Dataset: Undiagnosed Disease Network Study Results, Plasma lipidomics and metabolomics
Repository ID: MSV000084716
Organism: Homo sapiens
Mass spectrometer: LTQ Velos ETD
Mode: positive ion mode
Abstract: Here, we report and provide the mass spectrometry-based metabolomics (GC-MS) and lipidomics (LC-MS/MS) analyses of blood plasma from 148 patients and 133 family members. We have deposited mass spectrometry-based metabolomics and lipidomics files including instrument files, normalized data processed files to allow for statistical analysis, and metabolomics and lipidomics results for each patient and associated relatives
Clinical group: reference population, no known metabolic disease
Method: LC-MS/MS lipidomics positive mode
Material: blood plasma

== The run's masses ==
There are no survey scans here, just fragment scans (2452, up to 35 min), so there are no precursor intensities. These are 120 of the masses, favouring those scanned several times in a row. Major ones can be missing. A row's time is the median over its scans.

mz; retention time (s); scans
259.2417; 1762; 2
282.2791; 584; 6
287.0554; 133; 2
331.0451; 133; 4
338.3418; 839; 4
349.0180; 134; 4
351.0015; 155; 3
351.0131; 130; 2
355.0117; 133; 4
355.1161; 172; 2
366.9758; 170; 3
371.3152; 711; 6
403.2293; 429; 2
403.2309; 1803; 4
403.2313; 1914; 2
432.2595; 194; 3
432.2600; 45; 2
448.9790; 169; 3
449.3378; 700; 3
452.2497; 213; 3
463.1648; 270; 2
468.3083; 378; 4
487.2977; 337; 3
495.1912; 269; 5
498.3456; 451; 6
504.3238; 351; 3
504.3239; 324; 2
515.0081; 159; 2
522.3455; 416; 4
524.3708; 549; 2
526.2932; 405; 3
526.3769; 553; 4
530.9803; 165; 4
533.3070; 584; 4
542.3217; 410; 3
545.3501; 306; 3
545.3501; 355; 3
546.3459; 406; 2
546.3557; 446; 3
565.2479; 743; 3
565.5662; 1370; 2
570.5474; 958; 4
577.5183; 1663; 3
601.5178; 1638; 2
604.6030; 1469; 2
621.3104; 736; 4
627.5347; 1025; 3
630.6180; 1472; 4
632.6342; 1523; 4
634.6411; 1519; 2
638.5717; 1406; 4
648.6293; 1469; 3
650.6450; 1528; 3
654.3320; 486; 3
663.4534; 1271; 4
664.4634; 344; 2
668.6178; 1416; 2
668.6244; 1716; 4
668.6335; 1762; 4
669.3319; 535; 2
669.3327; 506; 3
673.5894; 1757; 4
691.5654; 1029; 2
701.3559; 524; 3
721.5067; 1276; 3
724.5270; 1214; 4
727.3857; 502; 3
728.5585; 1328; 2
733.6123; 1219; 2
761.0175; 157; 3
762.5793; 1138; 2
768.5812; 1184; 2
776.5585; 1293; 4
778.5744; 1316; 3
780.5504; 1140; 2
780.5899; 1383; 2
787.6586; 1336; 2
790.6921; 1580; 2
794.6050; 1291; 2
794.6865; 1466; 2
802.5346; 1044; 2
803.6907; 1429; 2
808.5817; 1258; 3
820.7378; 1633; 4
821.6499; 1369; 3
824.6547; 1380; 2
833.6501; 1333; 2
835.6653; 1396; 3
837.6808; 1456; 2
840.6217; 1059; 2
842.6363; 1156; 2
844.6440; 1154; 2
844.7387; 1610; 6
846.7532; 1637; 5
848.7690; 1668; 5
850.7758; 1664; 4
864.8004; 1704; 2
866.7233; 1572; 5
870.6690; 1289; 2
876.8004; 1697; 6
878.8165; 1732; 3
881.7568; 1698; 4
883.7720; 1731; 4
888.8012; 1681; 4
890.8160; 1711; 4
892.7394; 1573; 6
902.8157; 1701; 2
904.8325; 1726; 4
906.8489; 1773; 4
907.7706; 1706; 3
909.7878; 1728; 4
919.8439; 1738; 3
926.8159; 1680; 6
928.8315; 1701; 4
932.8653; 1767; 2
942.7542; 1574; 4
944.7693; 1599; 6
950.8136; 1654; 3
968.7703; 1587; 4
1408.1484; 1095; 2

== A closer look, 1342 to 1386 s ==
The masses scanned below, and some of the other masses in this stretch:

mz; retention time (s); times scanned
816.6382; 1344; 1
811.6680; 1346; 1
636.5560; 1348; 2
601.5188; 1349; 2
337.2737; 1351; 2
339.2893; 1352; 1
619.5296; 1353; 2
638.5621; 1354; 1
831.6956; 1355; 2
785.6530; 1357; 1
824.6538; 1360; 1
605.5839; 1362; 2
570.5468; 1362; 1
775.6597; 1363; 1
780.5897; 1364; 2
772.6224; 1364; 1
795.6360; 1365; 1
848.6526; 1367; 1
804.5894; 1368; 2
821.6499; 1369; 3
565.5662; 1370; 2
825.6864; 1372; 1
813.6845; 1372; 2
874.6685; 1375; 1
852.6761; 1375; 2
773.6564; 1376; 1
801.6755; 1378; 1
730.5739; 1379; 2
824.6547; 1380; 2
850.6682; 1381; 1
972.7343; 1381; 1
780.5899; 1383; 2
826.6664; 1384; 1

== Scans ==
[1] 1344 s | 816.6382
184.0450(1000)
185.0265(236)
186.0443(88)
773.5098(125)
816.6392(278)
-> Best ion formula, uncertain: C46H89NO8P+. The selected precursor is its M+2 isotope peak.

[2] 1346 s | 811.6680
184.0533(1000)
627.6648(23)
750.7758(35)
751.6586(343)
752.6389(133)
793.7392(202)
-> Best ion formula, uncertain: C47H92N2O6P+. A better scan would help confirm this.

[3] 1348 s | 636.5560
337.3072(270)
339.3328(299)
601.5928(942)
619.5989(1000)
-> Best ion formula, uncertain: C39H74NO5+. A better scan would help confirm this. Some main peaks are unassigned, so the spectrum may be mixed.

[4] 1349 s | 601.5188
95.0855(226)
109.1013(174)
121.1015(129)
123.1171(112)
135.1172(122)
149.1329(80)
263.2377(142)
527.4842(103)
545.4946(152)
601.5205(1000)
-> Best ion formula, uncertain: C39H69O4+.
Peak formulas, by exact mass: 601.5205: C39H69O4+ precursor | 545.4946: C36H65O3+ (loss of C3H4O) | 527.4842: C36H63O2+ (loss of C3H6O2) | 263.2377: C18H31O+ | 149.1329: C11H17+ | 135.1172: C10H15+ | 123.1171: C9H15+ | 121.1015: C9H13+ | 109.1013: C8H13+ | 95.0855: C7H11+

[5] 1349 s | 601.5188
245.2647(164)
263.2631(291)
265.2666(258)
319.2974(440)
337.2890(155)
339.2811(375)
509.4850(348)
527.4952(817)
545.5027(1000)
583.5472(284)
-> Best ion formula, uncertain: C39H69O4+.

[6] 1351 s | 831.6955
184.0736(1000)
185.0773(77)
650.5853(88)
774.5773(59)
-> Likely formula C47H95N2O7P ([M+H]+, ion C47H96N2O7P+).
Peak formulas, by exact mass: 184.0736: C5H15NO4P+

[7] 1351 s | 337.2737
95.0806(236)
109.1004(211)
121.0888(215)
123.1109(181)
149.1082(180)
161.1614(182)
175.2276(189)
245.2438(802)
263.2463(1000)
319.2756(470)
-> Best ion formula, uncertain: C21H37O3+. A better scan would help confirm this.

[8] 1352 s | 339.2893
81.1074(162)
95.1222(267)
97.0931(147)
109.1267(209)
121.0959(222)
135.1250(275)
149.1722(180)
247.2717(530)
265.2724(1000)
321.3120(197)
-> Ion formula C21H39O3+; adduct and structure open. A better scan would help confirm this.

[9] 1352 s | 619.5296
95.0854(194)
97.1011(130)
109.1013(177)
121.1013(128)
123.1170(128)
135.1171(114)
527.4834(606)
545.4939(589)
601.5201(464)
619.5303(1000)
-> Likely formula C39H70O5 ([M+H]+, ion C39H71O5+).
Peak formulas, by exact mass: 619.5303: C39H71O5+ precursor | 601.5201: C39H69O4+ (loss of H2O) | 545.4939: C36H65O3+ (loss of C3H6O2) | 527.4834: C36H63O2+ (loss of C3H8O3) | 135.1171: C10H15+ | 123.1170: C9H15+ | 121.1013: C9H13+ | 109.1013: C8H13+ | 97.1011: C7H13+ | 95.0854: C7H11+

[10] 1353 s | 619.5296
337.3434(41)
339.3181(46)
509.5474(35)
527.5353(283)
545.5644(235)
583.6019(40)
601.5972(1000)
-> Likely inorganic or metal-containing ion.

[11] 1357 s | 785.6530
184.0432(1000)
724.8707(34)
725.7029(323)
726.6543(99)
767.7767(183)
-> Likely formula C45H89N2O6P ([M+H]+, ion C45H90N2O6P+).
Peak formulas, by exact mass: 726.6543: C44H89NO4P+ (loss of CHNO2)

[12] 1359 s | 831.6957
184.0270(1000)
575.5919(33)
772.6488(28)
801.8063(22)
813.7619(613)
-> Best ion formula, uncertain: C47H96N2O7P+. A better scan would help confirm this.

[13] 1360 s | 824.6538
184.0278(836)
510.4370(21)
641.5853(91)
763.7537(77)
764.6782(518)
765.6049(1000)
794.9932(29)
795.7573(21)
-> Likely formula C48H90NO7P ([M+H]+, ion C48H91NO7P+). Likely class: Glycerophospholipids. A better scan would help confirm this.
Peak formulas, by exact mass: 765.6049: C45H84NO6P+• | 641.5853: C43H77O3+ | 184.0278: C8H9O3P+•

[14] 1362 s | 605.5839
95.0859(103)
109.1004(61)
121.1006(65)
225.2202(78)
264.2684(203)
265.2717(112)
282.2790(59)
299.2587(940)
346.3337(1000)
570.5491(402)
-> Mass differences fit H2O + NH3 to 570.5491. Small ions: 95.0859 C7H11+.

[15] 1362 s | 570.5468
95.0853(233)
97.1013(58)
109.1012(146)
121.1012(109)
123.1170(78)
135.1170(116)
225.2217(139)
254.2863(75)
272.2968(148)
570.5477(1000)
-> Best ion formula, uncertain: C35H72NO4+. A better scan would help confirm this.
Peak formulas, by exact mass: 570.5477: C35H72NO4+ precursor | 225.2217: C15H29O+ | 135.1170: C10H15+ | 123.1170: C9H15+ | 121.1012: C9H13+ | 109.1012: C8H13+ | 97.1013: C7H13+ | 95.0853: C7H11+

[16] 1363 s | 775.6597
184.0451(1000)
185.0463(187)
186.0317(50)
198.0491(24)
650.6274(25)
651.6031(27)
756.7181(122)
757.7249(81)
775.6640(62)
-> Best ion formula, uncertain: C44H90N2O6P+. The selected precursor is its M+2 isotope peak.

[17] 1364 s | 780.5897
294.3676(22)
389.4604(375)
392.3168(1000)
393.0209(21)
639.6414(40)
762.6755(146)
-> Best ion formula, uncertain: C45H83NO7P+.
Peak formulas, by exact mass: 392.3168: C24H42NO3+

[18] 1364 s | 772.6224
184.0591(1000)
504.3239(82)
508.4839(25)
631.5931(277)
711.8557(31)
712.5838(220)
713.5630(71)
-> Best ion formula, uncertain: C44H87NO7P+. A better scan would help confirm this.

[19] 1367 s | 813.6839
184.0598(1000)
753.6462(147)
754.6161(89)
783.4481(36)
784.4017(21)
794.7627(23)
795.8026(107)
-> Best ion formula, uncertain: C47H94N2O6P+. A better scan would help confirm this.

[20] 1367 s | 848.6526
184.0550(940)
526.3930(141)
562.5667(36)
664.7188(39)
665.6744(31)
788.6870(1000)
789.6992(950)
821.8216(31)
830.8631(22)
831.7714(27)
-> Best ion formula, uncertain: C50H91NO7P+. A better scan would help confirm this. Some main peaks are unassigned, so the spectrum may be mixed.

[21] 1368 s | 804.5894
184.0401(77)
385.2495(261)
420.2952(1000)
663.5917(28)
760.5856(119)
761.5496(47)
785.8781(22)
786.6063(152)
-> Ion formula C47H83NO7P+; adduct and structure open. A better scan would help confirm this.

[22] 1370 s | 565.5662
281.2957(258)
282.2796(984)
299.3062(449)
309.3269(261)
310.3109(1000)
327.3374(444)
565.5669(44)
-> [M+H]+ of C36H72N2O2; probably N-[2-(hexadecanoylamino)ethyl]octadecanamide, CCCCCCCCCCCCCCCCCC(=O)NCCNC(=O)CCCCCCCCCCCCCCC or a near isomer. Likely class: Fatty Acyls.
Peak formulas, by exact mass: 565.5669: C36H73N2O2+ precursor | 327.3374: C20H43N2O+ | 310.3109: C20H40NO+ | 309.3269: C20H41N2+ | 299.3062: C18H39N2O+ | 282.2796: C18H36NO+ | 281.2957: C18H37N2+

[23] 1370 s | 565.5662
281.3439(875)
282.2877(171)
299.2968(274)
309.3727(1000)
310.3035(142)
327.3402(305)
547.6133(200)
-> Ion formula C36H73N2O2+; adduct and structure open. A better scan would help confirm this. Some main peaks are unassigned, so the spectrum may be mixed.

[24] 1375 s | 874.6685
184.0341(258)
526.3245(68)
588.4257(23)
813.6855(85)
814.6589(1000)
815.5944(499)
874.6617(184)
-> Best ion formula, uncertain: C52H93NO7P+. A better scan would help confirm this.

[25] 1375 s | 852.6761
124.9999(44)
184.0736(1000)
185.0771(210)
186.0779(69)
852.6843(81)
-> Likely the lipid PC O-42:5 (C50H92NO7P, [M+H]+). The selected precursor is its M+2 isotope peak.

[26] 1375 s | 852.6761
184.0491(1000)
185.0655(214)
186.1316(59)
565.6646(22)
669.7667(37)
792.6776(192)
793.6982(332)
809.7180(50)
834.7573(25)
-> A weak lead: PC 42:3, C50H94NO8P, [M+H-H2O]+. The selected precursor is its M+2 isotope peak.

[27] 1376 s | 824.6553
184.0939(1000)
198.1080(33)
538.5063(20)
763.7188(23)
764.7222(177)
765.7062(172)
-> Best ion formula, uncertain: C48H91NO7P+. A better scan would help confirm this.

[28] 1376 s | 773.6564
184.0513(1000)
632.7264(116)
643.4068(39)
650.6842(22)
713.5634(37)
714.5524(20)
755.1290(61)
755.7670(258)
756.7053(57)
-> A weak lead: SM 39:1;O2, C44H89N2O6P, [M+H]+. A better scan would help confirm this.

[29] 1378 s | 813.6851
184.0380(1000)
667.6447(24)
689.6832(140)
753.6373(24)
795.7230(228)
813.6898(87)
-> A weak lead: SM 42:2;O2, C47H93N2O6P, [M+H]+. A better scan would help confirm this.
Peak formulas, by exact mass: 813.6898: C47H94N2O6P+ precursor | 184.0380: C4H11NO5P+

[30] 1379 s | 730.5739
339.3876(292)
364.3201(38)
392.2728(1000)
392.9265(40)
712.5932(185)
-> Ion formula C41H81NO7P+; adduct and structure open. Likely class: Glycerophospholipids. A better scan would help confirm this.

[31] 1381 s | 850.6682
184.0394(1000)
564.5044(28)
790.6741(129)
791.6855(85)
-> Likely formula C50H92NO7P ([M+H]+, ion C50H93NO7P+). Likely class: Glycerophospholipids. A better scan would help confirm this.
Peak formulas, by exact mass: 184.0394: C11H6NO2+

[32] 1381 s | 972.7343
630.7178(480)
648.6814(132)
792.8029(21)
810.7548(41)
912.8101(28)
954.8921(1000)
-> Best ion formula, uncertain: C54H102NO13+. A better scan would help confirm this. Some main peaks are unassigned, so the spectrum may be mixed.

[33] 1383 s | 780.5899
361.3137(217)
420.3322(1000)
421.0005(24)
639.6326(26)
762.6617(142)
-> Best ion formula, uncertain: C45H83NO7P+.

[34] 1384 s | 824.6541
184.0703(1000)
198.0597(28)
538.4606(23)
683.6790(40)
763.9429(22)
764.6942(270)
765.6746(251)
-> Best ion formula, uncertain: C48H91NO7P+. A better scan would help confirm this.

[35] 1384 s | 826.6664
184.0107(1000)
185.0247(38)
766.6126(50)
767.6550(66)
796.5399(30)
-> Best ion formula, uncertain: C48H93NO7P+. A better scan would help confirm this. Some main peaks are unassigned, so the spectrum may be mixed.

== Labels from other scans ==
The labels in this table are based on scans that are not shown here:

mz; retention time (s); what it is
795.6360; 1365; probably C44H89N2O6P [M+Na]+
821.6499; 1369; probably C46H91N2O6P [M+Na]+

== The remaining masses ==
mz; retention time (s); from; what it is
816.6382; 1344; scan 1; perhaps an isotope peak of C46H89NO8P+
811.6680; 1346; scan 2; tentatively C47H92N2O6P+
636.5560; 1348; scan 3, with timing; probably [M+NH4]+ of the molecule that gives 619.5296 (C39H70O5)
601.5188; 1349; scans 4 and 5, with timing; probably [M+H-H2O]+ of the molecule that gives 619.5296 (C39H70O5)
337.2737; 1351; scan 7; tentatively C21H37O3+
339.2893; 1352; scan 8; probably C21H39O3+
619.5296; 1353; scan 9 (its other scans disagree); probably C39H70O5 [M+H]+
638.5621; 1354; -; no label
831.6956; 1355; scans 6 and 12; probably C47H95N2O7P [M+H]+
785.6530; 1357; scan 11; probably C45H89N2O6P [M+H]+
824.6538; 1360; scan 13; probably C48H90NO7P [M+H]+
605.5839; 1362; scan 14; no label
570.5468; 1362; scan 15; tentatively C35H72NO4+
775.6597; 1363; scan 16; perhaps an isotope peak of C44H90N2O6P+
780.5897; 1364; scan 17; tentatively C45H83NO7P+
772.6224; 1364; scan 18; tentatively C44H87NO7P+
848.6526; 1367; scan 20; tentatively C50H91NO7P+ (the spectrum may be mixed)
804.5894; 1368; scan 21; probably C47H83NO7P+
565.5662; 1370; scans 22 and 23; likely N-[2-(hexadecanoylamino)ethyl]octadecanamide or an isomer, C36H72N2O2 [M+H]+, usually a lab contaminant
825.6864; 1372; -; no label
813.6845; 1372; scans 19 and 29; tentatively SM 42:2;O2, C47H93N2O6P [M+H]+
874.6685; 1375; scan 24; tentatively C52H93NO7P+
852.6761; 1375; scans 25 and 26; perhaps an isotope peak of C50H93NO7P+
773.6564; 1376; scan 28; tentatively SM 39:1;O2, C44H89N2O6P [M+H]+
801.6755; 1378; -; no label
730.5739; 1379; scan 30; probably C41H81NO7P+
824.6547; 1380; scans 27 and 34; tentatively C48H91NO7P+
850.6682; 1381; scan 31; probably C50H92NO7P [M+H]+
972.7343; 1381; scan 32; tentatively C54H102NO13+ (the spectrum may be mixed)
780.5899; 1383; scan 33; tentatively C45H83NO7P+
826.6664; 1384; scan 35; tentatively C48H93NO7P+ (the spectrum may be mixed)

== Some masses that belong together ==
- At 1353 s, 3 masses probably come from one molecule, C39H70O5: 619.5296 [M+H]+, 636.5560 [M+NH4]+ and 601.5188 [M+H-H2O]+.